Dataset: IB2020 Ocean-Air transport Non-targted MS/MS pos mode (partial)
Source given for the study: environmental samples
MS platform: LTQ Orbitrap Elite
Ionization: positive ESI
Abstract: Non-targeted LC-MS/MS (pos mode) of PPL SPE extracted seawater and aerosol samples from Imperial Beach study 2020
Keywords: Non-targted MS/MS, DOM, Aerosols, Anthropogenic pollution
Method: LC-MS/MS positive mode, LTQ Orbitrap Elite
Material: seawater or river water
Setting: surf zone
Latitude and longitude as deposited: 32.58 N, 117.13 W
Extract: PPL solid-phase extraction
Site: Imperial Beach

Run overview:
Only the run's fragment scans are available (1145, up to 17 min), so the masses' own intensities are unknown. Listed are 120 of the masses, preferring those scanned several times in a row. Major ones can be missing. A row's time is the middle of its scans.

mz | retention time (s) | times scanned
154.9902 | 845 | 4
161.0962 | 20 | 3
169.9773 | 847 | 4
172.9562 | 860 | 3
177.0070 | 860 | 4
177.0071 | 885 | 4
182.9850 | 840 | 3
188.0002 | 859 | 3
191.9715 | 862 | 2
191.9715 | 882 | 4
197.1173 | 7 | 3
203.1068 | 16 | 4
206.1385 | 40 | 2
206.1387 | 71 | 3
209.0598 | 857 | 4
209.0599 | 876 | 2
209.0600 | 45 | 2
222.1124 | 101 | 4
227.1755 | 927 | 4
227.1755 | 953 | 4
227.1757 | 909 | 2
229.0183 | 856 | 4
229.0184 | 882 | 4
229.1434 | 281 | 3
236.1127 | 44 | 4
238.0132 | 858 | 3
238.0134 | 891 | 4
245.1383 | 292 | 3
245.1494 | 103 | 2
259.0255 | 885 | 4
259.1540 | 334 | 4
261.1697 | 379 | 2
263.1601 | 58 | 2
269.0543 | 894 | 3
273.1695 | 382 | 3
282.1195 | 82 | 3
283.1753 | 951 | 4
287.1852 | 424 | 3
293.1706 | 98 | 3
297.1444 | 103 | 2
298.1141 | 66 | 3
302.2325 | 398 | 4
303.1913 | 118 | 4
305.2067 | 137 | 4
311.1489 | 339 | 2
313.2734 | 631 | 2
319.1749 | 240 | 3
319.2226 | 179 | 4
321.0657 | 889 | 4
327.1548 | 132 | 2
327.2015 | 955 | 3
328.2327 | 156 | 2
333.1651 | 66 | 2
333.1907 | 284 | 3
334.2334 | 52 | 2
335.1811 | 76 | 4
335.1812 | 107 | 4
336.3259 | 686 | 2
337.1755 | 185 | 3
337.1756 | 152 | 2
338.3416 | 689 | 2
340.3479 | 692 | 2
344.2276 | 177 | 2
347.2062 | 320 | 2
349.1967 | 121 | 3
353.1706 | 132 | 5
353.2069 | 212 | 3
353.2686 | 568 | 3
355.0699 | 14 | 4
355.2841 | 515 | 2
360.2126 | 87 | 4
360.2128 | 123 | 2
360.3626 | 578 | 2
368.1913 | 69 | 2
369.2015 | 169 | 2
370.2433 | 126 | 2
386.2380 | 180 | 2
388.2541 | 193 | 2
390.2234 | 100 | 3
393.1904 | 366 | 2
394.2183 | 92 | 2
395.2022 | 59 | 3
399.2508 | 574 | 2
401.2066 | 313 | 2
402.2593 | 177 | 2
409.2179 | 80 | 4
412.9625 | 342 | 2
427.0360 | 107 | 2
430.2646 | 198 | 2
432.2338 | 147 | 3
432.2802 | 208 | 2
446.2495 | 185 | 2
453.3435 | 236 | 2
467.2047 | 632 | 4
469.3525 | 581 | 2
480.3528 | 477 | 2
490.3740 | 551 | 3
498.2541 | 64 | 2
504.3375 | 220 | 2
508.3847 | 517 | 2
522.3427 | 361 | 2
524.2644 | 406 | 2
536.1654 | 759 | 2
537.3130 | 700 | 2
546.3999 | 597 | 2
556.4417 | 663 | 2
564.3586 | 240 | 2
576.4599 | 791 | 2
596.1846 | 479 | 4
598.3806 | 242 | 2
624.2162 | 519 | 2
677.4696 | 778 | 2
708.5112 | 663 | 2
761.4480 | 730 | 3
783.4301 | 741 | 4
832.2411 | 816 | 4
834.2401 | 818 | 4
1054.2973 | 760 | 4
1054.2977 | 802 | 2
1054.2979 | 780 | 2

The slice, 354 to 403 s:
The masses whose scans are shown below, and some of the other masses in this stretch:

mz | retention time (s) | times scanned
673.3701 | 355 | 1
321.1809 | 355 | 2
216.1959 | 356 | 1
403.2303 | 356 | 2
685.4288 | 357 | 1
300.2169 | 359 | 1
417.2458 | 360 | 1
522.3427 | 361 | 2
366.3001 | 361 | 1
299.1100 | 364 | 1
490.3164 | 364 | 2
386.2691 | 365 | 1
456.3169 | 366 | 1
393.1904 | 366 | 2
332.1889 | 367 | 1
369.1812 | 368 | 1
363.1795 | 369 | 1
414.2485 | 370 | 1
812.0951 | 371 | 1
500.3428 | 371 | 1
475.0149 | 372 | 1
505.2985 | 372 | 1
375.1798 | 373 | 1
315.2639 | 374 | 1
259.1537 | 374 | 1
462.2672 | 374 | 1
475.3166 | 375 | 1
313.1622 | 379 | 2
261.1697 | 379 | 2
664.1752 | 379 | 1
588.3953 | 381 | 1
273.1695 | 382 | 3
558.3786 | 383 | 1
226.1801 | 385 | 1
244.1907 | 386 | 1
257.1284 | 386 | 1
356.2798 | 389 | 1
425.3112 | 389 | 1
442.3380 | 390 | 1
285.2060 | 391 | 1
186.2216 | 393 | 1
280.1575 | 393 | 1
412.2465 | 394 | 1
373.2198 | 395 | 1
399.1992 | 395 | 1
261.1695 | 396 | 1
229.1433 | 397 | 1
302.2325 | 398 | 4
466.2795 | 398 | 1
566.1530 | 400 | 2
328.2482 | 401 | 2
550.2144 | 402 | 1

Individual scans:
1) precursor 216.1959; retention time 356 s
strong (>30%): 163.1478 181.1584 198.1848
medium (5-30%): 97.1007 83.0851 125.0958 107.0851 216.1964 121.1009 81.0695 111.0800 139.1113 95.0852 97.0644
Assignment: Composition C12H26NO2+; not identified further.
Peaks: 81.0695: C6H9+; 83.0851: C6H11+; 95.0852: C7H11+; 97.0644: C6H9O+; 97.1007: C7H13+; 107.0851: C8H11+; 111.0800: C7H11O+; 121.1009: C9H13+; 139.1113: C9H15O+; 163.1478: C12H19+ loss of 2 H2O + NH3; 181.1584: C12H21O+ loss of H2O + NH3; 198.1848: C12H24NO+ loss of H2O; 216.1964: C12H26NO2+ (precursor)

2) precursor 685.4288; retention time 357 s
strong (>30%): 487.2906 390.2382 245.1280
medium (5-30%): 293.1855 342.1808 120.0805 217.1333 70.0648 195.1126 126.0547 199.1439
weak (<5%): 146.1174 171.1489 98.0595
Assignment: By mass alone: 126.0547 C6H8NO2+, 120.0805 C8H10N+, 70.0648 C4H8N+.

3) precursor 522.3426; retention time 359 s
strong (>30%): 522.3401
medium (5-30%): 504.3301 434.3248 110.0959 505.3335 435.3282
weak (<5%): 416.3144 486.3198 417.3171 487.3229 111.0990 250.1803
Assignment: Tentative composition C29H48NO7+.
Peaks: 110.0959: C7H12N+; 416.3144: C26H42NO3+; 434.3248: C26H44NO4+ loss of C3H4O3; 486.3198: C29H44NO5+ loss of 2 H2O; 504.3301: C29H46NO6+ loss of H2O; 522.3401: C29H48NO7+ (precursor)

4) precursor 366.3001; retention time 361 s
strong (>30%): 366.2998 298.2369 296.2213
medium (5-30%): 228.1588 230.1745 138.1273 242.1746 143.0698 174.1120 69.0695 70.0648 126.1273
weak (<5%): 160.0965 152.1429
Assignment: Composition C22H40NO3+; not identified further.
Peaks: 69.0695: C5H9+; 70.0648: C4H8N+; 126.1273: C8H16N+; 138.1273: C9H16N+; 143.0698: C7H11O3+; 160.0965: C7H14NO3+; 174.1120: C8H16NO3+; 228.1588: C12H22NO3+; 230.1745: C12H24NO3+; 242.1746: C13H24NO3+; 296.2213: C17H30NO3+ loss of C5H10; 298.2369: C17H32NO3+ loss of C5H8; 366.2998: C22H40NO3+ (precursor)

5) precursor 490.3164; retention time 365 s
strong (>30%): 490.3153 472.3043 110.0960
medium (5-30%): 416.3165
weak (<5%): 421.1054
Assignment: Composition C28H44NO6+; not identified further.
Peaks: 110.0960: C7H12N+; 472.3043: C28H42NO5+ loss of H2O; 490.3153: C28H44NO6+ (precursor)
Ranked candidates for C28H43NO6 [M+H]+: Borrelidin, CC1CC(C)CC(C)C(O)C(C#N)=CC=CCC(C2CCCC2C(=O)O)OC(=O)CC(O)C(C)C1: 0.18; not listed: 0.82

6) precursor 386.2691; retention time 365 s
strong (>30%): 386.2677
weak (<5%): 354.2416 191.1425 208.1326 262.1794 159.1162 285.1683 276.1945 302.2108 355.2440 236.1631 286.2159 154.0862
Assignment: Tentative composition C24H36NO3+.
Peaks: 154.0862: C8H12NO2+; 159.1162: C12H15+; 191.1425: C13H19O+; 208.1326: C12H18NO2+; 236.1631: C14H22NO2+; 262.1794: C16H24NO2+; 276.1945: C17H26NO2+; 286.2159: C19H28NO+; 302.2108: C19H28NO2+ loss of C5H8O; 354.2416: C23H32NO2+ loss of CH4O; 386.2677: C24H36NO3+ (precursor)

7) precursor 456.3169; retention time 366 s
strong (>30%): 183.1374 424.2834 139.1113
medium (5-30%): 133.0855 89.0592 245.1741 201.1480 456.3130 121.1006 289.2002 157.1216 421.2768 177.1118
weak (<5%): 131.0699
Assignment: C21H46NO9+; most likely C21H42O9 as [M+NH4]+. No structure assigned.
Peaks: 89.0592: C4H9O2+; 121.1006: C9H13+; 131.0699: C6H11O3+; 133.0855: C6H13O3+; 139.1113: C9H15O+; 157.1216: C9H17O2+; 177.1118: C8H17O4+; 183.1374: C11H19O2+; 201.1480: C11H21O3+; 245.1741: C13H25O4+; 421.2768: C21H41O8+ loss of H2O + NH3; 456.3130: C21H46NO9+ (precursor)
Ranked candidates for C21H42O9 [M+NH4]+: O=C(CCCCCCCCO)OCCOCCOCCOCCOCCOCCO (in silico): 0.07; O=C(O)CCCCCCCCOCCOCCOCCOCCOCCOCCO (in silico): 0.03; not listed: 0.90

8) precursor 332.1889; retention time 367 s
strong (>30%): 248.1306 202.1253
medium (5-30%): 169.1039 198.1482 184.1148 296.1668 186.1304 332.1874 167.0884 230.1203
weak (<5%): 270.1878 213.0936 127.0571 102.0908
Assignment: C16H30NO4S+; most likely C16H29NO4S as [M+H]+. No structure assigned.
Peaks: 167.0884: C10H15S+; 169.1039: C10H17S+; 184.1148: C10H18NS+; 186.1304: C10H20NS+; 198.1482: C11H20NO2+; 202.1253: C10H20NOS+; 213.0936: C11H17O2S+; 230.1203: C11H20NO2S+; 248.1306: C11H22NO3S+ loss of C5H8O; 270.1878: C15H28NOS+ loss of CH2O3; 296.1668: C16H26NO2S+ loss of 2 H2O; 332.1874: C16H30NO4S+ (precursor)

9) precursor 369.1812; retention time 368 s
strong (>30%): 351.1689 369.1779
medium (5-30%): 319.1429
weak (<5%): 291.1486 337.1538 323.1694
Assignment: C21H25N2O4+; most likely C21H24N2O4 as [M+H]+. No structure assigned.
Peaks: 291.1486: C19H19N2O+ loss of C2H6O3; 319.1429: C20H19N2O2+; 351.1689: C21H23N2O3+ loss of H2O; 369.1779: C21H25N2O4+ (precursor)
Ranked candidates for C21H24N2O4 [M+H]+: CCC12CC(C(=O)OC)=C3Nc4ccccc4C34CCN(C(=O)CC1O)C42: 0.18; COC(=O)C1CC23CCC(O)N4C(=O)CC5(c6ccccc6NC15CC2)C43: 0.12; 16-Epivoacarpine, CC=C1CN2C3Cc4c([nH]c5ccccc45)C2(O)CC1C3(CO)C(=O)OC: 0.06; 2,7-dihydroxyapogeissoschizine, CC=C1CN2CCC3(O)c4ccccc4N4C=C(C(=O)OC)C1CC2C43O: 0.05; CC=C1CN2CCC34c5ccccc5NC5OC3(O)C2CC1C54C(=O)OC: 0.04; not listed: 0.55

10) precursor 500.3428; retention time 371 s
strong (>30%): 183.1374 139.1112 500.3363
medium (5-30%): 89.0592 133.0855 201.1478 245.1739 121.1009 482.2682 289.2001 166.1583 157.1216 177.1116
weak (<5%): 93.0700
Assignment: C23H50NO10+; most likely C23H46O10 as [M+NH4]+. No structure assigned.
Peaks: 89.0592: C4H9O2+; 121.1009: C9H13+; 133.0855: C6H13O3+; 139.1112: C9H15O+; 157.1216: C9H17O2+; 166.1583: C11H20N+; 177.1116: C8H17O4+; 183.1374: C11H19O2+; 201.1478: C11H21O3+; 245.1739: C13H25O4+; 500.3363: C23H50NO10+ (precursor)

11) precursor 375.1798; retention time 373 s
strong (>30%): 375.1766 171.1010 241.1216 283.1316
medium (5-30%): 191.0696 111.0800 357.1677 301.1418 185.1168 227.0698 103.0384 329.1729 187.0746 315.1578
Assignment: Level 4: C21H27O6+.
Peaks: 103.0384: C4H7O3+; 111.0800: C7H11O+; 171.1010: C9H15O3+; 185.1168: C10H17O3+; 187.0746: C12H11O2+; 191.0696: C11H11O3+; 227.0698: C14H11O3+; 241.1216: C16H17O2+; 283.1316: C18H19O3+ loss of C3H8O3; 301.1418: C18H21O4+ loss of C3H6O2; 315.1578: C19H23O4+ loss of C2H4O2; 329.1729: C20H25O4+ loss of CH2O2; 357.1677: C21H25O5+ loss of H2O; 375.1766: C21H27O6+ (precursor)

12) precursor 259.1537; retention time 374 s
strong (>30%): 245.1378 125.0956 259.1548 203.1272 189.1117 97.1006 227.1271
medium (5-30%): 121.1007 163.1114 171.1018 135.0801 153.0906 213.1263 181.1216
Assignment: Composition C13H23O5+; not identified further.
Peaks: 97.1006: C7H13+; 121.1007: C9H13+; 125.0956: C8H13O+; 135.0801: C9H11O+; 153.0906: C9H13O2+; 163.1114: C11H15O+; 171.1018: C9H15O3+ loss of C4H8O2; 181.1216: C11H17O2+ loss of C2H6O3; 189.1117: C9H17O4+ loss of C4H6O; 203.1272: C10H19O4+ loss of C3H4O; 227.1271: C12H19O4+ loss of CH4O; 245.1378: C12H21O5+ loss of CH2; 259.1548: C13H23O5+ (precursor)

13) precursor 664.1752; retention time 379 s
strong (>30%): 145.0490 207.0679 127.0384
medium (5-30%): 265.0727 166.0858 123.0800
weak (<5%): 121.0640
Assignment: By mass alone: 166.0858 C9H12NO2+, 145.0490 C6H9O4+, 127.0384 C6H7O3+, 123.0800 C8H11O+. Candidate ion formulas, none certain: C23H38NO19S+, score 0.09.

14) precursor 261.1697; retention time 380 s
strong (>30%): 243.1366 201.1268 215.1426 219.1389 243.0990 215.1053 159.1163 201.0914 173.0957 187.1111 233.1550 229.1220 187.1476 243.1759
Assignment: Tentative composition C13H25O5+. Another ion of the same compound would help confirm this.

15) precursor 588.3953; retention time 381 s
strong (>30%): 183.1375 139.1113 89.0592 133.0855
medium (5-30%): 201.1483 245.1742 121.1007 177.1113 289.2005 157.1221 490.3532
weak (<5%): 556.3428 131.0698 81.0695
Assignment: C27H58NO12+; most likely C27H54O12 as [M+NH4]+. No structure assigned.
Peaks: 89.0592: C4H9O2+; 121.1007: C9H13+; 133.0855: C6H13O3+; 139.1113: C9H15O+; 157.1221: C9H17O2+; 177.1113: C8H17O4+; 183.1375: C11H19O2+; 201.1483: C11H21O3+; 245.1742: C13H25O4+; 289.2005: C15H29O5+

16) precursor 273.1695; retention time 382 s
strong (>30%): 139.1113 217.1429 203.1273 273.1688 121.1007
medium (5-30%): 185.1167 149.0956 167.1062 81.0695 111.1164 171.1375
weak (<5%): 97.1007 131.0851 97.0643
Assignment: C14H25O5+; most likely C14H24O5 as [M+H]+. No structure assigned.
Peaks: 81.0695: C6H9+; 97.0643: C6H9O+; 97.1007: C7H13+; 111.1164: C8H15+; 121.1007: C9H13+; 131.0851: C10H11+; 139.1113: C9H15O+; 149.0956: C10H13O+; 167.1062: C10H15O2+; 171.1375: C10H19O2+; 185.1167: C10H17O3+ loss of C4H8O2; 203.1273: C10H19O4+ loss of C4H6O; 217.1429: C11H21O4+ loss of C3H4O; 273.1688: C14H25O5+ (precursor)
Ranked candidates for C14H24O5 [M+H]+: 10-[(E)-4-hydroxybut-2-enoxy]-10-oxodecanoic acid, O=C(O)CCCCCCCCC(=O)OCC=CCO: 0.10; not listed: 0.90

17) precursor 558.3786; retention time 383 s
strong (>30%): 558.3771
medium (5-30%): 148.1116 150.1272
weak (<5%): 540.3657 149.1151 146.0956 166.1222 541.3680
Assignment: Level 4: C33H52NO6+.
Peaks: 148.1116: C10H14N+; 150.1272: C10H16N+; 540.3657: C33H50NO5+ loss of H2O; 558.3771: C33H52NO6+ (precursor)

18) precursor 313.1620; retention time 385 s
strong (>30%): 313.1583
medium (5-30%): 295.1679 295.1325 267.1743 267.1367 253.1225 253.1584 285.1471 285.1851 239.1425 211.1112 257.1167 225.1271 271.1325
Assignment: Unassigned.

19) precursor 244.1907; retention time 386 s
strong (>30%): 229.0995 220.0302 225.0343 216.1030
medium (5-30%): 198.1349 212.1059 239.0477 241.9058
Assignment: Tentative composition C13H26NO3+. A better scan would help confirm this.

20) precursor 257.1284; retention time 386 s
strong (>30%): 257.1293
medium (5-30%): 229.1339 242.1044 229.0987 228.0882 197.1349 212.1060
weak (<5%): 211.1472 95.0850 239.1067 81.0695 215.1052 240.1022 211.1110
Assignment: Composition C15H17N2O2+; not identified further. A better scan would help confirm this.

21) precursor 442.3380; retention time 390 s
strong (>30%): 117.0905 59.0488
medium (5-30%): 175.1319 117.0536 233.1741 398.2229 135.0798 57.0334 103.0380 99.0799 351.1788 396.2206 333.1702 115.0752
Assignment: Likely PPG (7), CC(O)COC(C)COC(C)COC(C)COC(C)COC(C)COC(C)CO (C21H44O8, [M+NH4]+). Class: Organooxygen compounds.
Peaks: 57.0334: C3H5O+; 59.0488: C3H7O+; 99.0799: C6H11O+; 103.0380: C4H7O3+; 115.0752: C6H11O2+; 117.0536: C5H9O3+; 117.0905: C6H13O2+; 135.0798: C9H11O+; 175.1319: C9H19O3+; 233.1741: C12H25O4+
Ranked candidates for C21H44O8 [M+NH4]+: PPG (7), CC(O)COC(C)COC(C)COC(C)COC(C)COC(C)COC(C)CO: 0.81; CC(O)COCC(C)OCC(C)OCC(C)OCC(C)OCC(C)OCC(C)O: 0.03; not listed: 0.16

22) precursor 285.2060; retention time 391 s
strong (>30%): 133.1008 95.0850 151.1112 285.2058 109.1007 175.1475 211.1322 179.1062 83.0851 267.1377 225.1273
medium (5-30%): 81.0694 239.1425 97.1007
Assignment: Composition C16H29O4+; not identified further.
Peaks: 81.0694: C6H9+; 83.0851: C6H11+; 95.0850: C7H11+; 97.1007: C7H13+; 109.1007: C8H13+; 133.1008: C10H13+; 151.1112: C10H15O+; 175.1475: C13H19+; 211.1322: C12H19O3+ loss of C4H10O; 285.2058: C16H29O4+ (precursor)

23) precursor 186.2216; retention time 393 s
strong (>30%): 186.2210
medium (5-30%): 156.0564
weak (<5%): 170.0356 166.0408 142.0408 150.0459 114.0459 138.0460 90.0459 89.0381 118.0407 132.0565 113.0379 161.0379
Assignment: Not annotated.

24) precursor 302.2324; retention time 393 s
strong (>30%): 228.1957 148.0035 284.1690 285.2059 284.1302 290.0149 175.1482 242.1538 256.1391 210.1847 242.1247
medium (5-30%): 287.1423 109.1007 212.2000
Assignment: C16H32NO4+; most likely C16H31NO4 as [M+H]+. No structure assigned.

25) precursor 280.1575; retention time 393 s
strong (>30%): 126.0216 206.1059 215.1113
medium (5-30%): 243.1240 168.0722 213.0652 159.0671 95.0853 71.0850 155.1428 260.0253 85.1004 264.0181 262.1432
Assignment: Tentatively Tau-C10:0, CCCCCCCCCC(=O)NCCS(=O)(=O)O or a related isomer (C12H25NO4S, [M+H]+).

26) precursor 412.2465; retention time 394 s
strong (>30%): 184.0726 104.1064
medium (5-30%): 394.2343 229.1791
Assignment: Level 3: LPC 10:0 | C18H38NO7P | [M+H]+.
Peaks: 104.1064: C5H14NO+; 184.0726: C5H15NO4P+; 229.1791: C13H25O3+; 394.2343: C18H37NO6P+ loss of H2O

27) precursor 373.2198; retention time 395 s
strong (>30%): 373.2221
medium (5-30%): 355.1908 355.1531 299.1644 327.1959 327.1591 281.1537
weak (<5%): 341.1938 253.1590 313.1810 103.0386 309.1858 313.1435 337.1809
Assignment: By mass alone: 103.0386 C4H7O3+.

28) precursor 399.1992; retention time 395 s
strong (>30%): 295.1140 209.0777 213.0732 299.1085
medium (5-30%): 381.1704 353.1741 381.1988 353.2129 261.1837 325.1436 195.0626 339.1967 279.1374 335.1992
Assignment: No annotation.

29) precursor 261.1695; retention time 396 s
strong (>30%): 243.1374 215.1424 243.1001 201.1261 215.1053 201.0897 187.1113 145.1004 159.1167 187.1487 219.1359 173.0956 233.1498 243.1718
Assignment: Tentative composition C13H25O5+. Another ion of the same compound would help confirm this.

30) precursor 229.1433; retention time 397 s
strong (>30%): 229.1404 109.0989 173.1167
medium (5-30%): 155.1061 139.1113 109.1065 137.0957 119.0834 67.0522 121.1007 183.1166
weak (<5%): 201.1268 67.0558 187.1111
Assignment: By mass alone: 173.1167 C9H17O3+, 155.1061 C9H15O2+, 139.1113 C9H15O+, 137.0957 C9H13O+, 121.1007 C9H13+.

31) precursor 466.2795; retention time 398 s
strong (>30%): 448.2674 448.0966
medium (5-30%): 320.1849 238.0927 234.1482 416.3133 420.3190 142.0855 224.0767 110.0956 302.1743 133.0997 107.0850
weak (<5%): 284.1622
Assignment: C25H40NO7+; most likely C25H39NO7 as [M+H]+. No structure assigned.
Peaks: 107.0850: C8H11+; 110.0956: C7H12N+; 133.0997: C10H13+; 142.0855: C7H12NO2+; 234.1482: C14H20NO2+; 302.1743: C18H24NO3+; 320.1849: C18H26NO4+; 448.2674: C25H38NO6+ loss of H2O

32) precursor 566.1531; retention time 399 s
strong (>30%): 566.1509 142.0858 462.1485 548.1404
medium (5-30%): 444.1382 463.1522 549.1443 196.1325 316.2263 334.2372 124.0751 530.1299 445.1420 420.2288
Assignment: Neutral losses: H2O to 548.1404, 2 H2O to 530.1299. By mass alone: 142.0858 C7H12NO2+, 124.0751 C7H10NO+. Candidate ion formulas, none certain: C28H34KNO5PS+, score 0.13.

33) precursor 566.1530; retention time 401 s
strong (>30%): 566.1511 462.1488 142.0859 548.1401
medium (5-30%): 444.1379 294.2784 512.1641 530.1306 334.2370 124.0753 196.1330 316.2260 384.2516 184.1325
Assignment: Neutral losses: H2O to 548.1401, 2 H2O to 530.1306. By mass alone: 142.0859 C7H12NO2+, 124.0753 C7H10NO+.

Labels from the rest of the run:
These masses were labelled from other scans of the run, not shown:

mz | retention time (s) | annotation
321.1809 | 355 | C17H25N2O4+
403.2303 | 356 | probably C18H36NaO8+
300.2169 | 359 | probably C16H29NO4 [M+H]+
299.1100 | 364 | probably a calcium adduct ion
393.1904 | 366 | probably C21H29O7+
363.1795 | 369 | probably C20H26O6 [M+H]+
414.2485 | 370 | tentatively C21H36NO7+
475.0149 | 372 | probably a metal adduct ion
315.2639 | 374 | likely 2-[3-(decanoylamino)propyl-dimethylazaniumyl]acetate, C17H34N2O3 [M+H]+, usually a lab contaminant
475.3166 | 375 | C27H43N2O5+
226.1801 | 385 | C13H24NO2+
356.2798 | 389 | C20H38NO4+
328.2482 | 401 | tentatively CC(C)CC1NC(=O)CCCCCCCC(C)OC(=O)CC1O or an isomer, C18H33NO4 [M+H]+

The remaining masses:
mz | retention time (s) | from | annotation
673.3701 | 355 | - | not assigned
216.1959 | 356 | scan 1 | C12H26NO2+
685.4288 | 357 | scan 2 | not assigned
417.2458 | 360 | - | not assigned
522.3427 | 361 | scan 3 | tentatively C29H48NO7+
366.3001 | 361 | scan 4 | C22H40NO3+
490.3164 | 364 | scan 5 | C28H44NO6+
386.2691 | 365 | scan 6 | tentatively C24H36NO3+
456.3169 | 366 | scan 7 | probably C21H42O9 [M+NH4]+
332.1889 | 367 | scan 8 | probably C16H29NO4S [M+H]+
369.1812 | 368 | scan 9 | probably C21H24N2O4 [M+H]+
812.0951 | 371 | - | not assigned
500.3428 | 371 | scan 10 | probably C23H46O10 [M+NH4]+
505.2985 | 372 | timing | probably [M+Na]+ of the molecule that gives 500.3428 (C23H46O10)
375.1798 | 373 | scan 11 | C21H27O6+
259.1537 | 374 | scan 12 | C13H23O5+
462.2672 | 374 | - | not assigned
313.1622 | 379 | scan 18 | not assigned
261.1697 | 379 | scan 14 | tentatively C13H25O5+
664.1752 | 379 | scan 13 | not assigned
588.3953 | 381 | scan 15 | probably C27H54O12 [M+NH4]+
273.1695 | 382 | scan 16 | probably C14H24O5 [M+H]+
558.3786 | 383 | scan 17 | C33H52NO6+
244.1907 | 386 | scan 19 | tentatively C13H26NO3+
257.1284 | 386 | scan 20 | probably C15H17N2O2+
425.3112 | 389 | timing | probably [M+H]+ of the molecule that gives 442.3380 (likely PPG (7)), usually a lab contaminant
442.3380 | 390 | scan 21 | likely PPG (7), C21H44O8 [M+NH4]+, usually a lab contaminant
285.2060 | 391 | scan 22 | C16H29O4+
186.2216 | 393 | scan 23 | not assigned
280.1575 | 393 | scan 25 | tentatively Tau-C10:0 or an isomer, C12H25NO4S [M+H]+
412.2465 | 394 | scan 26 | LPC 10:0, C18H38NO7P [M+H]+
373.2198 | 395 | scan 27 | not assigned
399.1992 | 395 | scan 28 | not assigned
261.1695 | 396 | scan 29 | tentatively C13H25O5+
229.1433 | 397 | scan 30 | not assigned
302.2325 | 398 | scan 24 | probably C16H31NO4 [M+H]+
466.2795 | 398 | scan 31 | probably C25H39NO7 [M+H]+
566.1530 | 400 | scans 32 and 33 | not assigned
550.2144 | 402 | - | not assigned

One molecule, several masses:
- At 371 s, 2 masses probably come from one molecule, C23H46O10: 500.3428 [M+NH4]+ and 505.2985 [M+Na]+.
- At 390 s, 2 masses probably come from one molecule, likely PPG (7) (C21H44O8), usually a lab contaminant: 442.3380 [M+NH4]+ and 425.3112 [M+H]+.